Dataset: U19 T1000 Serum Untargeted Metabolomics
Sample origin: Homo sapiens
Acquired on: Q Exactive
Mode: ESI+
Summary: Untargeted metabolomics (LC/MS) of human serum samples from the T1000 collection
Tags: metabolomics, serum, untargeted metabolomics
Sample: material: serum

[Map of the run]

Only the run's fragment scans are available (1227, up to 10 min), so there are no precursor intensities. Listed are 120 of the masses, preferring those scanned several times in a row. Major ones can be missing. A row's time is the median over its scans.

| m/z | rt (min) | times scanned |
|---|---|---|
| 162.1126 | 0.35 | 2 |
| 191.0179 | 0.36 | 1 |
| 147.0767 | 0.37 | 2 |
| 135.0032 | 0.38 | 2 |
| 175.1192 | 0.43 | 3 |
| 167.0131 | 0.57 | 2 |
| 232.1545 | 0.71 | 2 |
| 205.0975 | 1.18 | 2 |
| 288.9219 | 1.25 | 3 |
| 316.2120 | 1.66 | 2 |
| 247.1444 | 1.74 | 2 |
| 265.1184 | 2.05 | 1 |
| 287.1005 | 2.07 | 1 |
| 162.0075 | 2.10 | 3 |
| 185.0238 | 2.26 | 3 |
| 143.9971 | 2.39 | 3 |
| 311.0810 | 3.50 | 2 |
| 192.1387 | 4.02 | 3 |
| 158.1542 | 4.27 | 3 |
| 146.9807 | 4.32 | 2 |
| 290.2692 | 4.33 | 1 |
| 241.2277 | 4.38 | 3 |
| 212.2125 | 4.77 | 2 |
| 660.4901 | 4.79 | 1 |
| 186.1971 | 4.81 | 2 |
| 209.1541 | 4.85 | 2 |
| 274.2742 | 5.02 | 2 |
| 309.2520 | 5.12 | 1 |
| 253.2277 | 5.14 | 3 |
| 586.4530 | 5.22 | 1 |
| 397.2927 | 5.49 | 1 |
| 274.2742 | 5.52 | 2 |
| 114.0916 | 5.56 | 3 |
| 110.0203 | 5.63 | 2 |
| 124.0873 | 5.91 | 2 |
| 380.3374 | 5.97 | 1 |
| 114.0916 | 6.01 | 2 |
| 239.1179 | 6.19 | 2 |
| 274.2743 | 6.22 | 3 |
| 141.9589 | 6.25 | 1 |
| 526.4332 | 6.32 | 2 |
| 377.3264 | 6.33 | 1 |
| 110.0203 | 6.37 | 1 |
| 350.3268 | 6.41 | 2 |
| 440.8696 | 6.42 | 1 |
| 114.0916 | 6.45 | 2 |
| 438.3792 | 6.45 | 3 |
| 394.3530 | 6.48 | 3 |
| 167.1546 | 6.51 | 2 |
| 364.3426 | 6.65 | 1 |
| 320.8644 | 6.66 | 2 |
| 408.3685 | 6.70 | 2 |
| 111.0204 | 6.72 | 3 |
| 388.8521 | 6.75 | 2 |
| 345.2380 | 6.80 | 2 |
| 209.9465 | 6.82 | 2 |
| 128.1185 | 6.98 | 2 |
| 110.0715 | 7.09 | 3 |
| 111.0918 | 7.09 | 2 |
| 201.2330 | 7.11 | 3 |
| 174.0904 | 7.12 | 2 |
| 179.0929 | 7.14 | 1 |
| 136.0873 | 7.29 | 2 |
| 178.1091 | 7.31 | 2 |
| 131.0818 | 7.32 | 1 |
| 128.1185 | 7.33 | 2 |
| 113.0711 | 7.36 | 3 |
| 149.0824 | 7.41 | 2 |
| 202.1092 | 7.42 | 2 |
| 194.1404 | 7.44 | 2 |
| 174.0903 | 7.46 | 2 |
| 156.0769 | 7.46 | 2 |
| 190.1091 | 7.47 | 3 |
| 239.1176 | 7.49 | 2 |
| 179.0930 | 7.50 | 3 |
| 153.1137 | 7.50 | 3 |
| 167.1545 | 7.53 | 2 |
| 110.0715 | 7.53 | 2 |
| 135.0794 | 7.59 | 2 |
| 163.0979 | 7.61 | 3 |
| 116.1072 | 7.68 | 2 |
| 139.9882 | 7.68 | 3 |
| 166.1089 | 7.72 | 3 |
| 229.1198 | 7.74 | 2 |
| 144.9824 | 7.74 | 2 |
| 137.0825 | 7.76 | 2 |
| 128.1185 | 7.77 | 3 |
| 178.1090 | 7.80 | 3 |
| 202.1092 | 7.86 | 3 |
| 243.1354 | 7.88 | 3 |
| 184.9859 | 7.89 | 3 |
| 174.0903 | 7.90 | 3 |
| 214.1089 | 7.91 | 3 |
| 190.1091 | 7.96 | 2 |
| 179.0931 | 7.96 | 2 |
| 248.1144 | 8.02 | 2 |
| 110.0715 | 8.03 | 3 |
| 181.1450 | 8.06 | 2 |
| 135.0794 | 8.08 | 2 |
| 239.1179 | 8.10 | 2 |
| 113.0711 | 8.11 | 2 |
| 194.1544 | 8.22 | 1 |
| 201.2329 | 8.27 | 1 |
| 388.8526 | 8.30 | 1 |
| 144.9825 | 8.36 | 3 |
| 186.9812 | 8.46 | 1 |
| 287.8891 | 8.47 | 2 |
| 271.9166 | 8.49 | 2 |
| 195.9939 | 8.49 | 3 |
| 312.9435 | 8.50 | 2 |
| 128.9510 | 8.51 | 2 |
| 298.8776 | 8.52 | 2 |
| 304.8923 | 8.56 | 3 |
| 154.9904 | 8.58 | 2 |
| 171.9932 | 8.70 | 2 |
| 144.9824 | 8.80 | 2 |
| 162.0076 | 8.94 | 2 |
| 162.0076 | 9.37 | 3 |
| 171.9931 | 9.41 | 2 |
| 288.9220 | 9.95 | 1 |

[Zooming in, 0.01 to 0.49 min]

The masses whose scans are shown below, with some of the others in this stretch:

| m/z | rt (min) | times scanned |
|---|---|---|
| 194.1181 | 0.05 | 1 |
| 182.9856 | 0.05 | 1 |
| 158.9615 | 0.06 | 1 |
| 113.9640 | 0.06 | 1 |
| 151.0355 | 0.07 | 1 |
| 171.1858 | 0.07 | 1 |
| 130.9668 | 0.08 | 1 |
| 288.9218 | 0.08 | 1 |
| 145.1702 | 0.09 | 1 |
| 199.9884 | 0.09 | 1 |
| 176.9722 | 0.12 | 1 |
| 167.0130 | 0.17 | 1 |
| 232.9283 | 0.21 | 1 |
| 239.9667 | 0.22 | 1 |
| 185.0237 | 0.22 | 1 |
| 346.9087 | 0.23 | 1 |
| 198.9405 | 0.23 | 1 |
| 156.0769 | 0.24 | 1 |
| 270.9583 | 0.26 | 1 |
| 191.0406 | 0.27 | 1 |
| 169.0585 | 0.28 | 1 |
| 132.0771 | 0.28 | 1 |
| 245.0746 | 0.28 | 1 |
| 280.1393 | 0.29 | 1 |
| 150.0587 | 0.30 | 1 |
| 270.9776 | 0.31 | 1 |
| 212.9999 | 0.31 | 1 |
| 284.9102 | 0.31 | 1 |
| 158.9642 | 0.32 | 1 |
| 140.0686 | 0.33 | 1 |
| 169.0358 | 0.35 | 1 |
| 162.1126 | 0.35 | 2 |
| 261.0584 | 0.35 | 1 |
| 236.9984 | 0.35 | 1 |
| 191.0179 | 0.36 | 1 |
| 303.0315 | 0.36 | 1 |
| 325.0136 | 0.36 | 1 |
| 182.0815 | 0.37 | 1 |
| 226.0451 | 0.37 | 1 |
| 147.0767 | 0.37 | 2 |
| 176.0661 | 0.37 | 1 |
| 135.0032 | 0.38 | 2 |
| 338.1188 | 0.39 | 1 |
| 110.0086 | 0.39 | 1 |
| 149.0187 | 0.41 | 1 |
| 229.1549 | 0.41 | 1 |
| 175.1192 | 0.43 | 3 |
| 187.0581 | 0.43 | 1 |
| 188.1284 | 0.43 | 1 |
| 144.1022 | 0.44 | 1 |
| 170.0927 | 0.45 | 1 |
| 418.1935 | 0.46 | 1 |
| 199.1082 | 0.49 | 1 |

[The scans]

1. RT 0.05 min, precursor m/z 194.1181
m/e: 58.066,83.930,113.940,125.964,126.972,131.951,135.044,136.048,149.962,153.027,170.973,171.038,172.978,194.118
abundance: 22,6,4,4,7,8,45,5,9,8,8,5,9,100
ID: Best ion formula, uncertain: C11H16NO2+.
Fragment ions: m/z 194.118 C11H16NO2+ precursor | m/z 135.044 C8H7O2+ | m/z 58.066 C3H8N+
Ranked candidates for C11H16NO2 [M]+: (3-carboxyphenyl)methyl-trimethylazanium, C[N+](C)(C)Cc1cccc(C(=O)O)c1, p=40% | (4-carboxyphenyl)methyl-trimethylazanium, C[N+](C)(C)Cc1ccc(C(=O)O)cc1, p=5% | not listed, p=55%

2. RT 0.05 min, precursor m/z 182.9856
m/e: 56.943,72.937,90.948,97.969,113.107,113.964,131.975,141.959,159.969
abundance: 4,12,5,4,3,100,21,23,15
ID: Reads as inorganic or metal-containing ion.

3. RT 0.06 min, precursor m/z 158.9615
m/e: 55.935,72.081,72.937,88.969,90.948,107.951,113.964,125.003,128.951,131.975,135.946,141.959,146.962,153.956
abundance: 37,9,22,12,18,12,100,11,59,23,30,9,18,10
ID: Reads as salt cluster ion.

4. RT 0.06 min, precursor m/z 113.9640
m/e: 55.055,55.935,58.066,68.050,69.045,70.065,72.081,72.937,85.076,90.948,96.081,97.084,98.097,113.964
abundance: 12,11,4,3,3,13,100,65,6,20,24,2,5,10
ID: Likely iron adduct ion: FeC2H4NO+. A better scan would help confirm this.

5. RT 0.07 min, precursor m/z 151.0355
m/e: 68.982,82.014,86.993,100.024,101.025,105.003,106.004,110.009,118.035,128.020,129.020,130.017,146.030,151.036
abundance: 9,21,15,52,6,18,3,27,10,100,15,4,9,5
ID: Likely magnesium adduct ion: MgC5H7N2O2+.

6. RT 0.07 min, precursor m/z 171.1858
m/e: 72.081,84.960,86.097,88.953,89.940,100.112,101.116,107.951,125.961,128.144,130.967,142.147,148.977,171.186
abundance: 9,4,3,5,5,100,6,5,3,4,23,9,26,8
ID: Ion C10H23N2+, likely [M+H]+ of C10H22N2; structure open.
Fragment ions: m/z 171.186 C10H23N2+ precursor | m/z 128.144 C8H18N+ | m/z 100.112 C6H14N+ | m/z 72.081 C4H10N+

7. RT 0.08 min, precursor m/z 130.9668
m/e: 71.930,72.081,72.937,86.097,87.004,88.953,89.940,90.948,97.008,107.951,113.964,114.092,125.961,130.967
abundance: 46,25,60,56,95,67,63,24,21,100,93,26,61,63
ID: Likely iron adduct ion: FeC2H5NO2+.

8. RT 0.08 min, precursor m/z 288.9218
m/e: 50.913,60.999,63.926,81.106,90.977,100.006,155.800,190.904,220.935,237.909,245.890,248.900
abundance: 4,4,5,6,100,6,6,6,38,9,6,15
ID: Reads as inorganic or metal-containing ion.

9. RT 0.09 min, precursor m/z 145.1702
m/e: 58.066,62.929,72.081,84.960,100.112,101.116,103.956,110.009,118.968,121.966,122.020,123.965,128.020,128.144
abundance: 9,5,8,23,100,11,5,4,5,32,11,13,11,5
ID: Ion C8H21N2+, likely [M+H]+ of C8H20N2; structure open. Much of the strong signal is not assigned to this ion.

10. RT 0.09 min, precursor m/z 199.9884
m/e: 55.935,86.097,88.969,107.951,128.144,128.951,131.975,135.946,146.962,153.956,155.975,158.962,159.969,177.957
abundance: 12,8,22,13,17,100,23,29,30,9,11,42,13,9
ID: Reads as inorganic or metal-containing ion.

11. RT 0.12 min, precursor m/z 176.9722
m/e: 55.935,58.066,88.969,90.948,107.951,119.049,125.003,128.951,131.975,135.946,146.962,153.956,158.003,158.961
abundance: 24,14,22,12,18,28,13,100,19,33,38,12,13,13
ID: Reads as inorganic or metal-containing ion.

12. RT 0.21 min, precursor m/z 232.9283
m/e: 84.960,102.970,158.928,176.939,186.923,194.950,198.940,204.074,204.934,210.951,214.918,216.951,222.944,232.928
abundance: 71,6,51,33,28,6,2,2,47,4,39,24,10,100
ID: Reads as inorganic or metal-containing ion.

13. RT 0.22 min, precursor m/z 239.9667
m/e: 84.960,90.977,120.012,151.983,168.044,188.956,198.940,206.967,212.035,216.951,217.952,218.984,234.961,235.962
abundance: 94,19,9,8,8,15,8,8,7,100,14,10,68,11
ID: Reads as inorganic or metal-containing ion.

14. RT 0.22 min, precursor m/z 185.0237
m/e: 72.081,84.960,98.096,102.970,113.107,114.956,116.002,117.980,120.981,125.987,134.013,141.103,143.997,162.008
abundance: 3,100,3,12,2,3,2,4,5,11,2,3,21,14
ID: Likely calcium adduct ion: CaC5H9N2O3+.

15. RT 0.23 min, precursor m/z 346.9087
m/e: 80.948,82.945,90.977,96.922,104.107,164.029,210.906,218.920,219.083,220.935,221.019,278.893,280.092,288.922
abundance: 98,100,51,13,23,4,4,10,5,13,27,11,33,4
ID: Reads as inorganic or metal-containing ion.

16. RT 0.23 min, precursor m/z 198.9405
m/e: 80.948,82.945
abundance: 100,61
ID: Reads as inorganic or metal-containing ion.

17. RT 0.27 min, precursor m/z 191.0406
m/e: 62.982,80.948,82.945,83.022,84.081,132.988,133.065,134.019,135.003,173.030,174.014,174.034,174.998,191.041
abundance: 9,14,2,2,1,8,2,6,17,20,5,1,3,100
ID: Precursor loses NH3 to 174.014, H2O to 173.030. Formula: undetermined. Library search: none.

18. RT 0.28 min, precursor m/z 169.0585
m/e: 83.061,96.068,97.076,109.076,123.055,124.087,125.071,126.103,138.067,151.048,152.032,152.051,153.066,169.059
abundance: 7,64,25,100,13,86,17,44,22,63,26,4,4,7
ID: Composition C5H10N2NaO3+; not identified further. Much of the strong signal is not assigned to this ion.

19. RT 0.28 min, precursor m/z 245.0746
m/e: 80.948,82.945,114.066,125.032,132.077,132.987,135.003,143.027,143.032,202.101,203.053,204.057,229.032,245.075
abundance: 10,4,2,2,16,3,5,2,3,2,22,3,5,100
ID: Best ion formula, uncertain: C7H14N2NaO6+.

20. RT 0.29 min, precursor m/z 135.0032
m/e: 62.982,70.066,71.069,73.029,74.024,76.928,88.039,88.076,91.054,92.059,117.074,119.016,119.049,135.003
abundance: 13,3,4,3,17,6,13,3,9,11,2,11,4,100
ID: Formula: undetermined. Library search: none.

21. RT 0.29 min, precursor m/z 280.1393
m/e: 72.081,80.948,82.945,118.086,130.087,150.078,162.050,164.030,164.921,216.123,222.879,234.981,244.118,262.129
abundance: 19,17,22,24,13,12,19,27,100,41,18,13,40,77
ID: Ion C11H22NO7+, likely [M+H]+ of C11H21NO7; structure open. Much of the strong signal is not assigned to this ion.

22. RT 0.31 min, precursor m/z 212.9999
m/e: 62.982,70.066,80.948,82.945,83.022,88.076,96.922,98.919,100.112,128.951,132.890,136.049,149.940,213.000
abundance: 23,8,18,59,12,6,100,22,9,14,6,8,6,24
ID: Reads as inorganic or metal-containing ion.

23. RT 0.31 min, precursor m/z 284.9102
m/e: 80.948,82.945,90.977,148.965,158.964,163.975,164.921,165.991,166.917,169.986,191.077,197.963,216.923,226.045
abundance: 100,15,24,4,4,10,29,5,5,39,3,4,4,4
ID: Reads as inorganic or metal-containing ion.

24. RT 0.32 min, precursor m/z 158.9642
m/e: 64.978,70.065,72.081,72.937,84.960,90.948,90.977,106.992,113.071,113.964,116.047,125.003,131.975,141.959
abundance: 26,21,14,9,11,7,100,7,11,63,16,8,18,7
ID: Reads as salt cluster ion. A better scan would help confirm this.

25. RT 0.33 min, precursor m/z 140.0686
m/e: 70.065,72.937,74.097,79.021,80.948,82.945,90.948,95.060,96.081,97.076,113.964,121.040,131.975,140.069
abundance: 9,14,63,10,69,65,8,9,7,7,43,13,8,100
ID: Low-mass fragments fit 95.060 C5H7N2+, 70.065 C4H8N+. Formula: undetermined. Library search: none.

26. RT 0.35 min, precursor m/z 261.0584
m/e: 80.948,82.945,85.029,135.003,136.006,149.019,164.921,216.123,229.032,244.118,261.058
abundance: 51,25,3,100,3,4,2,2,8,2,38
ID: Best ion formula, uncertain: C8H14NaO8+. Much of the strong signal is not assigned to this ion.

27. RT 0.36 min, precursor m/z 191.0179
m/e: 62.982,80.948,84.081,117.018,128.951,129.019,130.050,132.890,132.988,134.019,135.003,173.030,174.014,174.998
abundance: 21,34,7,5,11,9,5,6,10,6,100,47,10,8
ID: Composition C5H4N4NaO3+; not identified further. Another ion of the same compound would help confirm this.

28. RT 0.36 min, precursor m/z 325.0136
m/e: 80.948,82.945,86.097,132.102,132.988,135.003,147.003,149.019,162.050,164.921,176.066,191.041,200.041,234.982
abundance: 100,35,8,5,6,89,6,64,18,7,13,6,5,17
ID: Low-mass fragments fit 86.097 C5H12N+. Formula: undetermined. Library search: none.

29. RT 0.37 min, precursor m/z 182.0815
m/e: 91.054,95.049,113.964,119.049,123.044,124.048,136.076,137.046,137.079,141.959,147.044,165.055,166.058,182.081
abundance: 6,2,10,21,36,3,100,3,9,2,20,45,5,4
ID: Level 2: Tyrosine | C9H11NO3 | [M+H]+ | NC(Cc1ccc(O)cc1)C(=O)O. Belongs to Carboxylic acids and derivatives.
Fragment ions: m/z 182.081 C9H12NO3+ precursor | m/z 165.055 C9H9O3+ | m/z 147.044 C9H7O2+ | m/z 136.076 C8H10NO+ | m/z 123.044 C7H7O2+ | m/z 119.049 C8H7O+ | m/z 95.049 C6H7O+ | m/z 91.054 C7H7+

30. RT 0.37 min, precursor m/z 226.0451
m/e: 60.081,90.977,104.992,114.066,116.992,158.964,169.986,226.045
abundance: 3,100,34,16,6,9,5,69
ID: Comes out with scan 29, and the two masses fit one molecule, C9H11NO3, as [M+H]+ there and [M+2Na-H]+ here. Without that clue: Reads as inorganic or metal-containing ion.

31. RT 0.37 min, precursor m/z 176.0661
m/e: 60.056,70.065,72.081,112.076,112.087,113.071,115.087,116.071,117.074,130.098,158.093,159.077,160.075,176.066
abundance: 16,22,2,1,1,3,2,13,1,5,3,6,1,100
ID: Best ion formula, uncertain: C5H10N3O4+. Possibly formed in the source.
Fragment ions: m/z 176.066 C5H10N3O4+ precursor | m/z 72.081 C4H10N+ | m/z 70.065 C4H8N+

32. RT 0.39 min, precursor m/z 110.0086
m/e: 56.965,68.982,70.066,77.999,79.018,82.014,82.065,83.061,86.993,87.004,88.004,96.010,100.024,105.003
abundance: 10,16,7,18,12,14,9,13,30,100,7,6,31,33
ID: Likely magnesium adduct ion: MgC3H4NO2+.

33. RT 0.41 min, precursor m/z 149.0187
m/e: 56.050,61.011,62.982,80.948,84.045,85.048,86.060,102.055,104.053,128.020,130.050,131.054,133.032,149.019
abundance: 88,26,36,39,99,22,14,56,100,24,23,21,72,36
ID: Formula: undetermined. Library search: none.

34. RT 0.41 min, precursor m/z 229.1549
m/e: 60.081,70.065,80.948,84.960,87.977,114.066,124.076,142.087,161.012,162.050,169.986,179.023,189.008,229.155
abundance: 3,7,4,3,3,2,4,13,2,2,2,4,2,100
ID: Composition C11H21N2O3+; not identified further.

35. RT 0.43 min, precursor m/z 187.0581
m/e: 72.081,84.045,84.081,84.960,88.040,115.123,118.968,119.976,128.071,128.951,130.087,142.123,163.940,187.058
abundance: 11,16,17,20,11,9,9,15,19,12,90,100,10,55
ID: Low-mass fragments fit 84.045 C4H6NO+. Often a marker: 84.045 (glutamate or glutamine fragment); isomers are possible. Formula: undetermined. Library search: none.

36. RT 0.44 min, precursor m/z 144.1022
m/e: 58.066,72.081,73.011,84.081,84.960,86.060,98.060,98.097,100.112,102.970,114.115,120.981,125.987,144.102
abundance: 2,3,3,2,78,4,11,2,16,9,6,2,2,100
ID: Best ion formula, uncertain: C7H14NO2+.

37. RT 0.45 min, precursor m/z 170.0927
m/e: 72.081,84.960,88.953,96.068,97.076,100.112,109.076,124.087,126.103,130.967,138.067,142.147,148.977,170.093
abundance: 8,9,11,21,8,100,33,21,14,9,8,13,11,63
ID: Composition C7H12N3O2+; not identified further.

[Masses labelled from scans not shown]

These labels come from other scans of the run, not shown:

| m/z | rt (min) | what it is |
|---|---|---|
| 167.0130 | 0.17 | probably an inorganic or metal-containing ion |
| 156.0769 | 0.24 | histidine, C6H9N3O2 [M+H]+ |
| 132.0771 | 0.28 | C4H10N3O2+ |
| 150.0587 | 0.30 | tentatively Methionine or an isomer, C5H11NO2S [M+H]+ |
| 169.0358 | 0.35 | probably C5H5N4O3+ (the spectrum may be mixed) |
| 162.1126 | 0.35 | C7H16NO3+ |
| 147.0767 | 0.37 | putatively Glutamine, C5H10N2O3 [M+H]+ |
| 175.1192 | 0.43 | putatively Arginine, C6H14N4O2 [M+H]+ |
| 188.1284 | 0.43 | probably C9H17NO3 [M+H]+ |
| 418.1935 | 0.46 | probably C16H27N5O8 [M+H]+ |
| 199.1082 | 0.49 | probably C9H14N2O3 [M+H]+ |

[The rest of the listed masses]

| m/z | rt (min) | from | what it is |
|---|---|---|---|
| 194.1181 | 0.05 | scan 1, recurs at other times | tentatively C11H16NO2+ (perhaps background, or a peak's tail) |
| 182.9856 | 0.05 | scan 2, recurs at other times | probably an inorganic or metal-containing ion (perhaps background, or a peak's tail) |
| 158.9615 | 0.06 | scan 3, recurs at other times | probably a salt cluster ion (perhaps background, or a peak's tail) |
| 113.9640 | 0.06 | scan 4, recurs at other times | probably an iron adduct ion (perhaps background, or a peak's tail) |
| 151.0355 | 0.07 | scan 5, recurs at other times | probably a magnesium adduct ion (perhaps background, or a peak's tail) |
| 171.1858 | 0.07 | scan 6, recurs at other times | probably C10H22N2 [M+H]+ (perhaps background, or a peak's tail) |
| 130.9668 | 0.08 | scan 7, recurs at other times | probably an iron adduct ion (perhaps background, or a peak's tail) |
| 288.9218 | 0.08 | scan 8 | probably an inorganic or metal-containing ion |
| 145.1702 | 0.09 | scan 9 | probably C8H20N2 [M+H]+ (the spectrum may be mixed) |
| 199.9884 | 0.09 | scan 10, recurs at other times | probably an inorganic or metal-containing ion (perhaps background, or a peak's tail) |
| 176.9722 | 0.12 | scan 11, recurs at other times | probably an inorganic or metal-containing ion (perhaps background, or a peak's tail) |
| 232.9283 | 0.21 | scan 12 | probably an inorganic or metal-containing ion |
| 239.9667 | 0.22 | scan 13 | probably an inorganic or metal-containing ion |
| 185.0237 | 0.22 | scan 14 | probably a calcium adduct ion |
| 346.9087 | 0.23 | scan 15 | probably an inorganic or metal-containing ion |
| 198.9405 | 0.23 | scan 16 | probably an inorganic or metal-containing ion |
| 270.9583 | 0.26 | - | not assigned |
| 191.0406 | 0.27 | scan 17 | not assigned |
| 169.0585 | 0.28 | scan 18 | probably C5H10N2NaO3+ (the spectrum may be mixed) |
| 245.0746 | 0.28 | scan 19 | tentatively C7H14N2NaO6+ |
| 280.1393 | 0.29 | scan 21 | probably C11H21NO7 [M+H]+ (the spectrum may be mixed) |
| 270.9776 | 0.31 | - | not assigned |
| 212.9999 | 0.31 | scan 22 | probably an inorganic or metal-containing ion |
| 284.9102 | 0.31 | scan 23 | probably an inorganic or metal-containing ion |
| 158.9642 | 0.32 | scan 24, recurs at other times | probably a salt cluster ion (perhaps background, or a peak's tail) |
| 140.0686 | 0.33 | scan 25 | not assigned |
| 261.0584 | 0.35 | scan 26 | tentatively C8H14NaO8+ (the spectrum may be mixed) |
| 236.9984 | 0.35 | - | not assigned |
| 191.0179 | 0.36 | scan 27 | probably C5H4N4NaO3+ |
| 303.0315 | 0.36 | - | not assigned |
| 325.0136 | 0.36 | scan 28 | not assigned |
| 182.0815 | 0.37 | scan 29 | putatively Tyrosine, C9H11NO3 [M+H]+ |
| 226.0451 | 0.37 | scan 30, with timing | probably [M+2Na-H]+ of the molecule that gives 182.0815 (putatively Tyrosine) |
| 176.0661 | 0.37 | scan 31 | tentatively C5H10N3O4+ |
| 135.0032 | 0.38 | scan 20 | not assigned |
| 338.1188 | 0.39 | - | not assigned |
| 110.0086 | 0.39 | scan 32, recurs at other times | probably a magnesium adduct ion (perhaps background, or a peak's tail) |
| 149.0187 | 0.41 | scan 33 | not assigned |
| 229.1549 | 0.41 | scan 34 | probably C11H21N2O3+ |
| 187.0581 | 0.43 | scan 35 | not assigned |
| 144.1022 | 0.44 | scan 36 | tentatively C7H14NO2+ |
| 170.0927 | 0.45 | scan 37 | probably C7H12N3O2+ |

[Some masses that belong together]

- At 0.37 min, 2 masses probably come from one molecule, putatively Tyrosine (C9H11NO3): 182.0815 [M+H]+ and 226.0451 [M+2Na-H]+.